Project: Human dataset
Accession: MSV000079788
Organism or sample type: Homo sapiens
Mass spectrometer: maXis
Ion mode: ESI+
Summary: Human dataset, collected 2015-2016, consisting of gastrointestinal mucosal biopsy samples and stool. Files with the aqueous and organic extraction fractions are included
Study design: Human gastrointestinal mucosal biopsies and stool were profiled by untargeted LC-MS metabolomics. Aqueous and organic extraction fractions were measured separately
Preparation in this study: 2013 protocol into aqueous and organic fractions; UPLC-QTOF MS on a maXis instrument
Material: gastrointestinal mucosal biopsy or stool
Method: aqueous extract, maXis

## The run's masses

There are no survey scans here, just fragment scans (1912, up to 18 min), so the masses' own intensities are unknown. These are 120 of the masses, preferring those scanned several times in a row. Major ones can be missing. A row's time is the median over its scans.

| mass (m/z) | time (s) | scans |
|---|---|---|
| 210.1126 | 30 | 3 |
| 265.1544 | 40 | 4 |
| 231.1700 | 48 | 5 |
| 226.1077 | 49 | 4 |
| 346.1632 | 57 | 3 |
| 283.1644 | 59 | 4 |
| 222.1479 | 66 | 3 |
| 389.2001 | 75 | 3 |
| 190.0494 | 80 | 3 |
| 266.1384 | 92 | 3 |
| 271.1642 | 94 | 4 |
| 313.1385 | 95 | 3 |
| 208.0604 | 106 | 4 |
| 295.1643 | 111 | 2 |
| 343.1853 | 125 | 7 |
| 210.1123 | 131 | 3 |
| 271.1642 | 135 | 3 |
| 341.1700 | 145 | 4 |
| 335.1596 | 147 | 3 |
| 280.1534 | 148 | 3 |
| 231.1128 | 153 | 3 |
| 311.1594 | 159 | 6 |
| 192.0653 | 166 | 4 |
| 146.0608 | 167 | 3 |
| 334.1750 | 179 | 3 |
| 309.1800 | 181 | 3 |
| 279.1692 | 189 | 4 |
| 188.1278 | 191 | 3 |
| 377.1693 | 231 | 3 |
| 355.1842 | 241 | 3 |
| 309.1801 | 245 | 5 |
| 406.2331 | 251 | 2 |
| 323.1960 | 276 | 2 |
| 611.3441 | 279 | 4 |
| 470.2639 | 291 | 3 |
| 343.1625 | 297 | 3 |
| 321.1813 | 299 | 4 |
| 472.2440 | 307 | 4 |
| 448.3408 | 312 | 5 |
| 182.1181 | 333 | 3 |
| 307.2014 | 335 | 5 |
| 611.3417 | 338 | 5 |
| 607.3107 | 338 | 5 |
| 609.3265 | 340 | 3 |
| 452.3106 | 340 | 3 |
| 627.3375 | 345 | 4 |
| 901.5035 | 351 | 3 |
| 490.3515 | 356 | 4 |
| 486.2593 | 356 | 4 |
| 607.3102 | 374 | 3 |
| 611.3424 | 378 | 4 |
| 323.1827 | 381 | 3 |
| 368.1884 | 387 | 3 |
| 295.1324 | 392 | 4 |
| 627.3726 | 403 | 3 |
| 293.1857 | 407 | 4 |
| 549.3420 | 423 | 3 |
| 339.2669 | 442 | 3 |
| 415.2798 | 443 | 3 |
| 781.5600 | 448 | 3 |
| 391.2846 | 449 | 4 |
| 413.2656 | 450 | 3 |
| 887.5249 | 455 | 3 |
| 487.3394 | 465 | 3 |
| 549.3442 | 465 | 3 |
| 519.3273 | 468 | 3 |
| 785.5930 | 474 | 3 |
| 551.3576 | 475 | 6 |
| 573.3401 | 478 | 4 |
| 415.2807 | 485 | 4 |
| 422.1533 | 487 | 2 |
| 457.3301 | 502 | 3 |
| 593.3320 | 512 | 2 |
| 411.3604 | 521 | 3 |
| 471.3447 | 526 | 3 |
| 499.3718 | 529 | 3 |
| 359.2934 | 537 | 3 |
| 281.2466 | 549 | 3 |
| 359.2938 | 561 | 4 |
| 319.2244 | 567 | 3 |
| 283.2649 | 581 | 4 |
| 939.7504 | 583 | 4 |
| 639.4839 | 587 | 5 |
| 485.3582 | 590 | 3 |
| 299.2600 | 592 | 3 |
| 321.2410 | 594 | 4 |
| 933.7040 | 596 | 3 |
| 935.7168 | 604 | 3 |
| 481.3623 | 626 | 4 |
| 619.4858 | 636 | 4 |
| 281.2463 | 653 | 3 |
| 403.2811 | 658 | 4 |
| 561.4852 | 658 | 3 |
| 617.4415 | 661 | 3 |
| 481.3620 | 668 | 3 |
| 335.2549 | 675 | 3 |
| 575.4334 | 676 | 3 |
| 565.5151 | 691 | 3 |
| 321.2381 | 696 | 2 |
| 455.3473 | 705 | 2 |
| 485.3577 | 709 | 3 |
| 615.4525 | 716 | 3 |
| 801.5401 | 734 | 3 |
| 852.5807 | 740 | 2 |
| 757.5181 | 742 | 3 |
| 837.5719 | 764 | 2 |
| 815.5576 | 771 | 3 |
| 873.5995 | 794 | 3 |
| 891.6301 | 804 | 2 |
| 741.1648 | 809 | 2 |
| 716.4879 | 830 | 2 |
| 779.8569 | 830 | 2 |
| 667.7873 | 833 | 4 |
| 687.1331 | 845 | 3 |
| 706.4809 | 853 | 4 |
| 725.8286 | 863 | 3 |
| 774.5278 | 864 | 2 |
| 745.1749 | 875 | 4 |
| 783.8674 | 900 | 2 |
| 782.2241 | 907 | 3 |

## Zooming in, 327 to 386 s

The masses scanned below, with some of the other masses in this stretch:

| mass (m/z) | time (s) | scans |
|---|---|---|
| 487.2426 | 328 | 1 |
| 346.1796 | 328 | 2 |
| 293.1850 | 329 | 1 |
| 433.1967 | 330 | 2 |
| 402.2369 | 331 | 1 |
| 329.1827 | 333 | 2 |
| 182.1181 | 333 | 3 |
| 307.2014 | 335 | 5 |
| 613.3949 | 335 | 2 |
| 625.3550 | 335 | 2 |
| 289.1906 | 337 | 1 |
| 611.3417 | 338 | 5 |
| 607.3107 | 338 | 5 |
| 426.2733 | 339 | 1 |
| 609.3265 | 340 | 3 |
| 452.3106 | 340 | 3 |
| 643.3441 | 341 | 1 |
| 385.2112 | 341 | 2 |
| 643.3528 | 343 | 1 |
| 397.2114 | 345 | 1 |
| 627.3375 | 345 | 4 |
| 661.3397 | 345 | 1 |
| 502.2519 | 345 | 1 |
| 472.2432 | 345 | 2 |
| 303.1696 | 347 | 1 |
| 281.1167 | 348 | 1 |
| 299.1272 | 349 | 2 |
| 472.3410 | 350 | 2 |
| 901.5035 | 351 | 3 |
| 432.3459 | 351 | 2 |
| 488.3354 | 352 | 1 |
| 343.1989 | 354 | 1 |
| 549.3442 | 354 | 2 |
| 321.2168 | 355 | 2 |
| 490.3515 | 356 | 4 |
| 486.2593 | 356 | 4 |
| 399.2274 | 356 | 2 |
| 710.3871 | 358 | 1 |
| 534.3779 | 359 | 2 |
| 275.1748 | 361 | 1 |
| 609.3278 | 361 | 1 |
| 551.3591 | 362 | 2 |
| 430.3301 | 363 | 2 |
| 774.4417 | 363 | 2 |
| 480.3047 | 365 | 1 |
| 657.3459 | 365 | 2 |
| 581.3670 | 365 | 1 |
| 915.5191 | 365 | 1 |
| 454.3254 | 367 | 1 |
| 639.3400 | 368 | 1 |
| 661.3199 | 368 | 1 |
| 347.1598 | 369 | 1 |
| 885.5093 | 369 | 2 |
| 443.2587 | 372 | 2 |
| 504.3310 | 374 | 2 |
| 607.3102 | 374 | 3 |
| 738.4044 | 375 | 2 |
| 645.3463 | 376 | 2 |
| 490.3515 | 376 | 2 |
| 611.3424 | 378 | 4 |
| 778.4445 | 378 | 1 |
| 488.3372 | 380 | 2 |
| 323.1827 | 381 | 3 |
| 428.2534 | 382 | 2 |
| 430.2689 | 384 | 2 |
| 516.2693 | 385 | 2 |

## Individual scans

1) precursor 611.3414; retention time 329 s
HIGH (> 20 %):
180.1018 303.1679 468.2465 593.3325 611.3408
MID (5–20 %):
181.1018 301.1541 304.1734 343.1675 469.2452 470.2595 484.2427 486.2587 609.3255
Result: C33H47N4O7+; most likely C33H46N4O7 as [M+H]+. No structure assigned. Estimated probability 0.77.
Peaks:
180.1018: C10H14NO2+
181.1018: C14H13+
301.1541: C17H21N2O3+
468.2465: C26H34N3O5+
469.2452: C25H33N4O5+
484.2427: C26H34N3O6+
486.2587: C26H36N3O6+
593.3325: C33H45N4O6+ loss of H2O
611.3408: C33H47N4O7+ (precursor)

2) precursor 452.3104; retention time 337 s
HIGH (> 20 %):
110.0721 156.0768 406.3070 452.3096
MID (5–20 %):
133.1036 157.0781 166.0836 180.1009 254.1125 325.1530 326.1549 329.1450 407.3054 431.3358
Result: C24H42N3O5+; most likely C24H41N3O5 as [M+H]+. No structure assigned. Estimated probability 0.79.
Peaks:
110.0721: C5H8N3+
156.0768: C6H10N3O2+
180.1009: C10H14NO2+
254.1125: C11H16N3O4+
406.3070: C23H40N3O3+ loss of CH2O2
452.3096: C24H42N3O5+ (precursor)
Chance of each structure for C24H41N3O5 [M+H]+:
O=C(O)CCCCCCCCCCCCCCCCC(=O)NC(Cc1cnc[nH]1)C(=O)O (in silico), p=11%
none of these, p=89%

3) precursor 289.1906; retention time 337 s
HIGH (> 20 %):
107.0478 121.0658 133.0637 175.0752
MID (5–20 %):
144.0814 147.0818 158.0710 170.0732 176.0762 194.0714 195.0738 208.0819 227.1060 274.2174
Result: C17H25N2O2+; most likely C17H24N2O2 as [M+H]+. No structure assigned.

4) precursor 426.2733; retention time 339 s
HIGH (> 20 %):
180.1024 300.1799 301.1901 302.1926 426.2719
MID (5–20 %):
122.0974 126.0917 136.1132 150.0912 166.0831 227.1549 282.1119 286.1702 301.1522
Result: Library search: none. Formula: undetermined. Small ions: 126.0917 C7H12NO+, 122.0974 C8H12N+.

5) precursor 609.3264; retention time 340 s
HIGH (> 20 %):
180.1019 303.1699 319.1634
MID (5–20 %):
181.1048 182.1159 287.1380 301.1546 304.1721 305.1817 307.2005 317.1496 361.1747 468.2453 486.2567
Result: C33H45N4O7+; most likely C33H44N4O7 as [M+H]+. No structure assigned. Estimated probability 0.82.
Peaks:
180.1019: C10H14NO2+
287.1380: C16H19N2O3+
301.1546: C17H21N2O3+
303.1699: C17H23N2O3+
305.1817: C12H25N4O5+
307.2005: C17H27N2O3+
317.1496: C17H21N2O4+
319.1634: C17H23N2O4+
361.1747: C19H25N2O5+

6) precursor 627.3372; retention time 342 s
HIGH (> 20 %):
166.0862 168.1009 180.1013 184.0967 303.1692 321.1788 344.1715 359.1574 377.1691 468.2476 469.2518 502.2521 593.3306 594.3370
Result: C33H47N4O8+; most likely C33H46N4O8 as [M+H]+. No structure assigned. Estimated probability 0.73.
Peaks:
166.0862: C9H12NO2+
180.1013: C10H14NO2+
184.0967: C9H14NO3+
303.1692: C17H23N2O3+
344.1715: C16H26NO7+
377.1691: C19H25N2O6+
468.2476: C26H34N3O5+
502.2521: C26H36N3O7+

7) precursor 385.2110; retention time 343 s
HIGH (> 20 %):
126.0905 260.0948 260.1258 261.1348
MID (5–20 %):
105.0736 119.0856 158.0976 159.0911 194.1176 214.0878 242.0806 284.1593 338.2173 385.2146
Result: Tentative composition C22H29N2O4+. A better scan would help confirm this.

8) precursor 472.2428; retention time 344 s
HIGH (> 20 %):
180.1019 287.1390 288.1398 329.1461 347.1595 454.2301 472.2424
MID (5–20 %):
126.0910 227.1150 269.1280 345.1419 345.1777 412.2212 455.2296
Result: C25H34N3O6+; most likely C25H33N3O6 as [M+H]+. No structure assigned. Estimated probability 0.95.
Peaks:
126.0910: C7H12NO+
180.1019: C10H14NO2+
227.1150: C11H17NO4+•
269.1280: C16H17N2O2+
287.1390: C16H19N2O3+
347.1595: C18H23N2O5+
412.2212: C23H30N3O4+ loss of C2H4O2
472.2424: C25H34N3O6+ (precursor)

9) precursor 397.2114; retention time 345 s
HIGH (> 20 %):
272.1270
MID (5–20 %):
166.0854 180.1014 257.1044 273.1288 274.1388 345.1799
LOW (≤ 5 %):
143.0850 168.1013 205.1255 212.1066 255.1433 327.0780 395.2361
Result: C23H29N2O4+; most likely C23H28N2O4 as [M+H]+. No structure assigned. Estimated probability 0.82.
Peaks:
166.0854: C9H12NO2+
180.1014: C10H14NO2+
212.1066: C14H14NO+
272.1270: C16H18NO3+
345.1799: C19H25N2O4+ loss of C4H4

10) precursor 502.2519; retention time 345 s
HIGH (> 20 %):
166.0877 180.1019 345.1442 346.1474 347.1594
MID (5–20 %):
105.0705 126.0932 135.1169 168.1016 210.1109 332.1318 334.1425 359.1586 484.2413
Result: Tentative composition C26H36N3O7+. A better scan would help confirm this. Estimated probability 0.72.
Peaks:
105.0705: C8H9+
135.1169: C10H15+
168.1016: C9H14NO2+
180.1019: C10H14NO2+
334.1425: C18H22O6+•
345.1442: C18H21N2O5+
347.1594: C18H23N2O5+
359.1586: C19H23N2O5+
484.2413: C26H34N3O6+ loss of H2O

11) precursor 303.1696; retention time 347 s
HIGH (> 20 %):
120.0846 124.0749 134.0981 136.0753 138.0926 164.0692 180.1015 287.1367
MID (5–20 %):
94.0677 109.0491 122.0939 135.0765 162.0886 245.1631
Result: C17H23N2O3+; most likely C17H22N2O3 as [M+H]+. No structure assigned.

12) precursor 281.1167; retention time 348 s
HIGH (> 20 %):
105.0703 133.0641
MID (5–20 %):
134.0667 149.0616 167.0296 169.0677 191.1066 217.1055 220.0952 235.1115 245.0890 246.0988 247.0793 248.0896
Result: C18H17O3+; most likely C18H16O3 as [M+H]+. No structure assigned. Estimated probability 0.81.
Peaks:
105.0703: C8H9+
133.0641: C9H9O+
235.1115: C17H15O+ loss of CH2O2
Chance of each structure for C18H18O4 [M+H-H2O]+:
Enterolactone, O=C1OCC(Cc2cccc(O)c2)C1Cc1cccc(O)c1, p=10%
none of these, p=90%

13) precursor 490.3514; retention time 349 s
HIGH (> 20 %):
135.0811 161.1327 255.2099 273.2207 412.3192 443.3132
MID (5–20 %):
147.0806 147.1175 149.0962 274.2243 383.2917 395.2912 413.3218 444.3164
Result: C29H48NO5+; most likely C29H47NO5 as [M+H]+. No structure assigned. Estimated probability 0.95. Likely class: Steroids and steroid derivatives.
Peaks:
135.0811: C9H11O+
147.0806: C10H11O+
147.1175: C11H15+
149.0962: C10H13O+
161.1327: C12H17+
255.2099: C19H27+
273.2207: C19H29O+
412.3192: C27H42NO2+ loss of C2H6O3
443.3132: C28H43O4+ loss of CH5NO
Chance of each structure for C29H47NO5 [M+H]+:
CC(=O)OC1CC(CO)CNC12OC1CC3C4CCC5CC(O)CCC5(C)C4CCC3(C)C1C2C (in silico), p=10%
none of these, p=90%

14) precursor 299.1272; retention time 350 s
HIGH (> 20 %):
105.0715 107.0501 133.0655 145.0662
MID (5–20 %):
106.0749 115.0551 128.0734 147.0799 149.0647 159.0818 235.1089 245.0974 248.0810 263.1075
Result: The ion is C18H19O4+. A better scan would help confirm this.

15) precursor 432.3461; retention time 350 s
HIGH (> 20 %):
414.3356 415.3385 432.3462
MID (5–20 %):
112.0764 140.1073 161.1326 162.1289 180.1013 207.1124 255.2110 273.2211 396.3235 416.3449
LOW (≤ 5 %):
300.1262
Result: C27H46NO3+; most likely C27H45NO3 as [M+H]+. No structure assigned. Estimated probability 0.92. Likely class: Steroids and steroid derivatives.
Peaks:
112.0764: C6H10NO+
140.1073: C8H14NO+
161.1326: C12H17+
180.1013: C10H14NO2+
255.2110: C19H27+
273.2211: C19H29O+
414.3356: C27H44NO2+ loss of H2O
432.3462: C27H46NO3+ (precursor)
Chance of each structure for C27H45NO3 [M+H]+:
CC1CNC2C(C)C3C(CC4C5CCC6CC(O)CCC6(C)C5CCC43C)OC2(O)C1, p=31%
CC1CNC2(CC1O)OC1CC3C4CCC5CC(O)CCC5(C)C4CCC3(C)C1C2C, p=6%
Peimine, CC1CCC2N(C1)CC1C3CC4C(CC(O)C5CC(O)CCC54C)C3CCC1C2(C)O, p=3%
none of these, p=60%

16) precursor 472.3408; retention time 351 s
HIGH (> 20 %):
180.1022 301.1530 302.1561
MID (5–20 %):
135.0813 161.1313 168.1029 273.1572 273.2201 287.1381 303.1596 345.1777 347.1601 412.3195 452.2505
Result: The ion is C29H46NO4+. A better scan would help confirm this. Some main peaks are unassigned, so the spectrum may be mixed.

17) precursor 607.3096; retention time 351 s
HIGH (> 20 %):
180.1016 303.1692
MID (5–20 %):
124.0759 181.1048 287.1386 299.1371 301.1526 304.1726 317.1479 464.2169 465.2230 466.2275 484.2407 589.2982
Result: C33H43N4O7+; most likely C33H42N4O7 as [M+H]+. No structure assigned. A better scan would help confirm this. Estimated probability 0.87.
Peaks:
124.0759: C7H10NO+
180.1016: C10H14NO2+
287.1386: C16H19N2O3+
303.1692: C17H23N2O3+
317.1479: C17H21N2O4+
464.2169: C26H30N3O5+
465.2230: C26H31N3O5+•

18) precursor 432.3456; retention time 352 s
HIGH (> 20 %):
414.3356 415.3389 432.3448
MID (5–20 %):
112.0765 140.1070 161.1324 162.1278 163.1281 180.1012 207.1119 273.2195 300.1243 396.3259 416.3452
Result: C27H46NO3+; most likely C27H45NO3 as [M+H]+. No structure assigned. Estimated probability 0.91.
Peaks:
112.0765: C6H10NO+
140.1070: C8H14NO+
161.1324: C12H17+
162.1278: C11H16N+
180.1012: C10H14NO2+
273.2195: C19H29O+
396.3259: C27H42NO+ loss of 2 H2O
414.3356: C27H44NO2+ loss of H2O
432.3448: C27H46NO3+ (precursor)
Chance of each structure for C27H45NO3 [M+H]+:
CC1CNC2C(C)C3C(CC4C5CCC6CC(O)CCC6(C)C5CCC43C)OC2(O)C1, p=30%
CC1CNC2(CC1O)OC1CC3C4CCC5CC(O)CCC5(C)C4CCC3(C)C1C2C, p=6%
Peimine, CC1CCC2N(C1)CC1C3CC4C(CC(O)C5CC(O)CCC54C)C3CCC1C2(C)O, p=3%
none of these, p=61%

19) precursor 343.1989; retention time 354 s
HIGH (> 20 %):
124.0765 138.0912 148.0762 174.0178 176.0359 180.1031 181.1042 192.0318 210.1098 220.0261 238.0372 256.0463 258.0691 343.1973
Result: Tentative composition C18H28N2NaO3+. Another ion of the same compound would help confirm this.

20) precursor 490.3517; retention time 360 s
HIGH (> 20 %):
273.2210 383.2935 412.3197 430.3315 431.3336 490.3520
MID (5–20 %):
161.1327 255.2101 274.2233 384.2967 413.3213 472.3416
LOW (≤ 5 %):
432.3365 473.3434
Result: C29H48NO5+; most likely C29H47NO5 as [M+H]+. No structure assigned. Estimated probability 0.94.
Peaks:
161.1327: C12H17+
255.2101: C19H27+
273.2210: C19H29O+
383.2935: C26H39O2+
412.3197: C27H42NO2+ loss of C2H6O3
430.3315: C27H44NO3+ loss of C2H4O2
472.3416: C29H46NO4+ loss of H2O
490.3520: C29H48NO5+ (precursor)
Chance of each structure for C29H47NO5 [M+H]+:
CC(=O)OC1CC(CO)CNC12OC1CC3C4CCC5CC(O)CCC5(C)C4CCC3(C)C1C2C (in silico), p=15%
CC(=O)OC1CCC2(C)C(CCC3C2CCC2(C)C3CC3OC4(NCC(CO)CC4O)C(C)C32)C1 (in silico), p=3%
none of these, p=82%

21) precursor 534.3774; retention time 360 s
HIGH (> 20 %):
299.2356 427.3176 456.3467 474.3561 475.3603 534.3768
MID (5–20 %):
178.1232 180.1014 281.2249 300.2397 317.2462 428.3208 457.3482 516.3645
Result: C31H52NO6+; most likely C31H51NO6 as [M+H]+. No structure assigned. Estimated probability 0.73.
Peaks:
178.1232: C11H16NO+
180.1014: C10H14NO2+
281.2249: C21H29+
299.2356: C21H31O+
317.2462: C21H33O2+
456.3467: C29H46NO3+ loss of C2H6O3
474.3561: C29H48NO4+ loss of C2H4O2
534.3768: C31H52NO6+ (precursor)

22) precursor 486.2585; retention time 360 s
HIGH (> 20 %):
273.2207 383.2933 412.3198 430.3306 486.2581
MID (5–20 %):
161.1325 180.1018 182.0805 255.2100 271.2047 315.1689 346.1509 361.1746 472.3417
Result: Tentative composition C26H36N3O6+. A better scan would help confirm this. Some main peaks are unassigned, so the spectrum may be mixed.

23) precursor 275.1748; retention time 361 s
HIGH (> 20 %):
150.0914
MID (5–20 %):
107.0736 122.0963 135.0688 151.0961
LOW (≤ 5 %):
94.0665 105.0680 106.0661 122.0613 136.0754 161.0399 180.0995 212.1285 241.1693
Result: C16H23N2O2+; most likely C16H22N2O2 as [M+H]+. No structure assigned. Estimated probability 0.88.
Peaks:
107.0736: C7H9N+•
122.0963: C8H12N+
135.0688: C8H9NO+•
136.0754: C8H10NO+
150.0914: C9H12NO+

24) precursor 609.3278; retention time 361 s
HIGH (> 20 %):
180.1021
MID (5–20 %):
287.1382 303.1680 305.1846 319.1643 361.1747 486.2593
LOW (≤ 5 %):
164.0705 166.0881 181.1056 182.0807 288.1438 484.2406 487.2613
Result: C33H45N4O7+; most likely C33H44N4O7 as [M+H]+. No structure assigned. Estimated probability 0.91.
Peaks:
180.1021: C10H14NO2+
287.1382: C16H19N2O3+
305.1846: C17H25N2O3+
319.1643: C17H23N2O4+
361.1747: C19H25N2O5+
486.2593: C26H36N3O6+
Chance of each structure for C33H44N4O7 [M+H]+:
CCC1=C(C)C(Cc2[nH]c(Cc3[nH]c(CC4NC(=O)C(C)=C4CCO)c(C)c3CCC(=O)O)c(CCC(=O)O)c2C)NC1=O, p=15%
none of these, p=85%

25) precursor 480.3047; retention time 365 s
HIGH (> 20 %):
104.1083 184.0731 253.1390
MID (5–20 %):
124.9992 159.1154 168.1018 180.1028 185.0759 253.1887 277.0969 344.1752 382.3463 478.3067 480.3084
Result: Fragments are those of a lysophosphatidylcholine. Mass fits LPC 15:1, C23H46NO7P, as [M+H]+.
Peaks:
124.9992: C2H6O4P+
168.1018: C9H14NO2+
180.1028: C10H14NO2+
184.0731: C5H15NO4P+

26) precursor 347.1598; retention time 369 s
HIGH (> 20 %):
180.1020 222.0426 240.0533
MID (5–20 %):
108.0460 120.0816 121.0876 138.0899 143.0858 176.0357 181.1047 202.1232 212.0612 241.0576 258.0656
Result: Tentative composition C18H23N2O5+.

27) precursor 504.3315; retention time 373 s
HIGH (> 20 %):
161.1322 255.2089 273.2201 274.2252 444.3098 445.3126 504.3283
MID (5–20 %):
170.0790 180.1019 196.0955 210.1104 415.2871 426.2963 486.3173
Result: C29H46NO6+; most likely C29H45NO6 as [M+H]+. No structure assigned. Estimated probability 0.95.
Peaks:
161.1322: C12H17+
180.1019: C10H14NO2+
273.2201: C19H29O+
415.2871: C29H37NO+•
426.2963: C24H42O6+•
444.3098: C27H42NO4+ loss of C2H4O2
504.3283: C29H46NO6+ (precursor)
Chance of each structure for C29H45NO6 [M+H]+:
CC(=O)OC1CC(C(=O)O)CNC12OC1CC3C4CCC5CC(O)CCC5(C)C4CCC3(C)C1C2C (in silico), p=11%
none of these, p=89%

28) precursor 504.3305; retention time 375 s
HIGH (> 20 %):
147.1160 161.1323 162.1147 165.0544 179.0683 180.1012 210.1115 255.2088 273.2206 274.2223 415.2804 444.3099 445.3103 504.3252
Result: The ion is C29H46NO6+. Estimated probability 0.91.
Peaks:
147.1160: C11H15+
161.1323: C12H17+
165.0544: C9H9O3+
180.1012: C10H14NO2+
210.1115: C11H16NO3+
273.2206: C19H29O+
444.3099: C27H42NO4+ loss of C2H4O2

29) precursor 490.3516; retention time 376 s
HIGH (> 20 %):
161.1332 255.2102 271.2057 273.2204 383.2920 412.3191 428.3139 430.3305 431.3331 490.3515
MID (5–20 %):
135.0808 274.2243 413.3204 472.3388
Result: C29H48NO5+; most likely C29H47NO5 as [M+H]+. No structure assigned. Estimated probability 0.92.
Peaks:
135.0808: C9H11O+
161.1332: C12H17+
255.2102: C19H27+
271.2057: C19H27O+
273.2204: C19H29O+
383.2920: C26H39O2+
412.3191: C27H42NO2+ loss of C2H6O3
428.3139: C27H42NO3+ loss of C2H6O2
430.3305: C27H44NO3+ loss of C2H4O2
490.3515: C29H48NO5+ (precursor)
Chance of each structure for C29H47NO5 [M+H]+:
CC(=O)OC1CC(CO)CNC12OC1CC3C4CCC5CC(O)CCC5(C)C4CCC3(C)C1C2C (in silico), p=15%
CC(=O)OC1CCC2(C)C(CCC3C2CCC2(C)C3CC3OC4(NCC(CO)CC4O)C(C)C32)C1 (in silico), p=3%
none of these, p=82%

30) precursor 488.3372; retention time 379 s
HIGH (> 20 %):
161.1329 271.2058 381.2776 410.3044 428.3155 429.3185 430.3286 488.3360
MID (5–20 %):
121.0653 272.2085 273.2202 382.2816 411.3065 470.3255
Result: C29H46NO5+; most likely C29H45NO5 as [M+H]+. No structure assigned. Estimated probability 0.97.
Peaks:
121.0653: C8H9O+
161.1329: C12H17+
271.2058: C19H27O+
273.2202: C19H29O+
381.2776: C26H37O2+
410.3044: C27H40NO2+ loss of C2H6O3
428.3155: C27H42NO3+ loss of C2H4O2
470.3255: C29H44NO4+ loss of H2O
488.3360: C29H46NO5+ (precursor)

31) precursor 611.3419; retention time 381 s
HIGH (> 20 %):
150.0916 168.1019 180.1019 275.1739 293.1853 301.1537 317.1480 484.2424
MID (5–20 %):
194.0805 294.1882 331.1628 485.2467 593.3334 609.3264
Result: C33H47N4O7+; most likely C33H46N4O7 as [M+H]+. No structure assigned. Estimated probability 0.92. Likely class: Tetrapyrroles and derivatives.
Peaks:
150.0916: C9H12NO+
168.1019: C9H14NO2+
180.1019: C10H14NO2+
194.0805: C10H12NO3+
275.1739: C16H23N2O2+
293.1853: C16H25N2O3+
301.1537: C17H21N2O3+
317.1480: C17H21N2O4+
484.2424: C26H34N3O6+
593.3334: C33H45N4O6+ loss of H2O

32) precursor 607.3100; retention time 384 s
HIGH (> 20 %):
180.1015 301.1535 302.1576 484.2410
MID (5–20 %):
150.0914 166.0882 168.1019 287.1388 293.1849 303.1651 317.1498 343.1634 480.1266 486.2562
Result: C33H43N4O7+; most likely C33H42N4O7 as [M+H]+. No structure assigned. Estimated probability 0.96.
Peaks:
150.0914: C9H12NO+
168.1019: C9H14NO2+
180.1015: C10H14NO2+
287.1388: C16H19N2O3+
293.1849: C16H25N2O3+
301.1535: C17H21N2O3+
303.1651: C12H23N4O5+
317.1498: C17H21N2O4+
343.1634: C19H23N2O4+
Chance of each structure for C33H42N4O7 [M+H]+:
C=CC1=C(C)C(Cc2[nH]c(Cc3[nH]c(C=C4NC(=O)C(C)C4CC)c(C)c3CC(O)C(=O)O)c(CCC(=O)O)c2C)NC1=O, p=5%
C=CC1=C(C)C(Cc2[nH]c(Cc3[nH]c(C=C4NC(=O)C(C)C4CCO)c(C)c3CCC(=O)O)c(CCC(=O)O)c2C)NC1=O, p=4%
C=CC1=C(C)C(Cc2[nH]c(Cc3[nH]c(CC4NC(=O)C(C)=C4C(C)O)c(C)c3CCC(=O)O)c(CCC(=O)O)c2C)NC1=O (in silico), p=3%
none of these, p=88%

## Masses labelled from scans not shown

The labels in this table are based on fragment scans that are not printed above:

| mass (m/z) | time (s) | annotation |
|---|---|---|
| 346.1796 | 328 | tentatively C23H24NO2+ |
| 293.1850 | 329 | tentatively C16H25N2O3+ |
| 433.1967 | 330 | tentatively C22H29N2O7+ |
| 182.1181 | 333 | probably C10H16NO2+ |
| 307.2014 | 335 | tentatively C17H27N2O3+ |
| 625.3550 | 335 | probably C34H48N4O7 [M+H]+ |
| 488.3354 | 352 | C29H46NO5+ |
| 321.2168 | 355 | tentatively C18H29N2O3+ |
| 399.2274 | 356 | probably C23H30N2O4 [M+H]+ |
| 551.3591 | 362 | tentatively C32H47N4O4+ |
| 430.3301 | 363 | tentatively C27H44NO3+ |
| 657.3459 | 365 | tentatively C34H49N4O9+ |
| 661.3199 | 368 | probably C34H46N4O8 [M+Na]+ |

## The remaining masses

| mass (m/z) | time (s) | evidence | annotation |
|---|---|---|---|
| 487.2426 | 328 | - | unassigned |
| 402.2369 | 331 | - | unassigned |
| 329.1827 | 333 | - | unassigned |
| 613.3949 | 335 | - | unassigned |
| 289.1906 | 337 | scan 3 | probably C17H24N2O2 [M+H]+ |
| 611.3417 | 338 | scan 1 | probably C33H46N4O7 [M+H]+ |
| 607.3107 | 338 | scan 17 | probably C33H42N4O7 [M+H]+ |
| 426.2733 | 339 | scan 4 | unassigned |
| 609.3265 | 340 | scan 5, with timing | probably [M+H-H2O]+ of the molecule that gives 627.3375 (C33H46N4O8) |
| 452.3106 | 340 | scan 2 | probably C24H41N3O5 [M+H]+ |
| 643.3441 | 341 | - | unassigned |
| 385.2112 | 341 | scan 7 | tentatively C22H29N2O4+ |
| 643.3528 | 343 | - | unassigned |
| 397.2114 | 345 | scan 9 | probably C23H28N2O4 [M+H]+ |
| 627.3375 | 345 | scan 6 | probably C33H46N4O8 [M+H]+ |
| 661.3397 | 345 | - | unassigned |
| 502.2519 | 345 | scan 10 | tentatively C26H36N3O7+ |
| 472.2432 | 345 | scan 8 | probably C25H33N3O6 [M+H]+ |
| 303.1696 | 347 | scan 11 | probably C17H22N2O3 [M+H]+ |
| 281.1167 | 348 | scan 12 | probably C18H16O3 [M+H]+ |
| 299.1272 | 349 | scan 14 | probably C18H19O4+ |
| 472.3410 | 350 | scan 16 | probably C29H46NO4+ (the spectrum may be mixed) |
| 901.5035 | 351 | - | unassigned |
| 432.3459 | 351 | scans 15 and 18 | probably C27H45NO3 [M+H]+ |
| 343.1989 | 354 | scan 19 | tentatively C18H28N2NaO3+ |
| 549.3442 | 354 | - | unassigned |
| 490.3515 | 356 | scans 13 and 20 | probably C29H47NO5 [M+H]+ |
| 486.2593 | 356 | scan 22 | tentatively C26H36N3O6+ (the spectrum may be mixed) |
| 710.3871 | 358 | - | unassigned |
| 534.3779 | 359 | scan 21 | probably C31H51NO6 [M+H]+ |
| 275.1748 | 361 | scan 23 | probably C16H22N2O2 [M+H]+ |
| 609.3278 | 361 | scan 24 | probably C33H44N4O7 [M+H]+ |
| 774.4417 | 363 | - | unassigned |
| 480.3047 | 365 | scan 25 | LPC 15:1, C23H46NO7P [M+H]+ |
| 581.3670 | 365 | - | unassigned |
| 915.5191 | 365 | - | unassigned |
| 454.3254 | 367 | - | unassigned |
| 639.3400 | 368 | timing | probably [M+H]+ of the molecule that gives 661.3199 (C34H46N4O8) |
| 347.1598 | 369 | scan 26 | tentatively C18H23N2O5+ |
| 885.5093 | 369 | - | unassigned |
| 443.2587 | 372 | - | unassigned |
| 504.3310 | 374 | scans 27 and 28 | probably C29H45NO6 [M+H]+ |
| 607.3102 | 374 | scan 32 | probably C33H42N4O7 [M+H]+ |
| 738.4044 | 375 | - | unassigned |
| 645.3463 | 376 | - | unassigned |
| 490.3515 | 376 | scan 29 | probably C29H47NO5 [M+H]+ |
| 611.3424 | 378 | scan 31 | probably C33H46N4O7 [M+H]+ |
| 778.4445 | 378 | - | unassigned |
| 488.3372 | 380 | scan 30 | probably C29H45NO5 [M+H]+ |
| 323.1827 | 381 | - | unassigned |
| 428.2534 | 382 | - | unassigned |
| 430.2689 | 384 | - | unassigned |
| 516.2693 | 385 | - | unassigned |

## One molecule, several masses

- At 345 s, 2 masses probably come from one molecule, C33H46N4O8: 627.3375 [M+H]+ and 609.3265 [M+H-H2O]+.
- At 368 s, 2 masses probably come from one molecule, C34H46N4O8: 661.3199 [M+Na]+ and 639.3400 [M+H]+.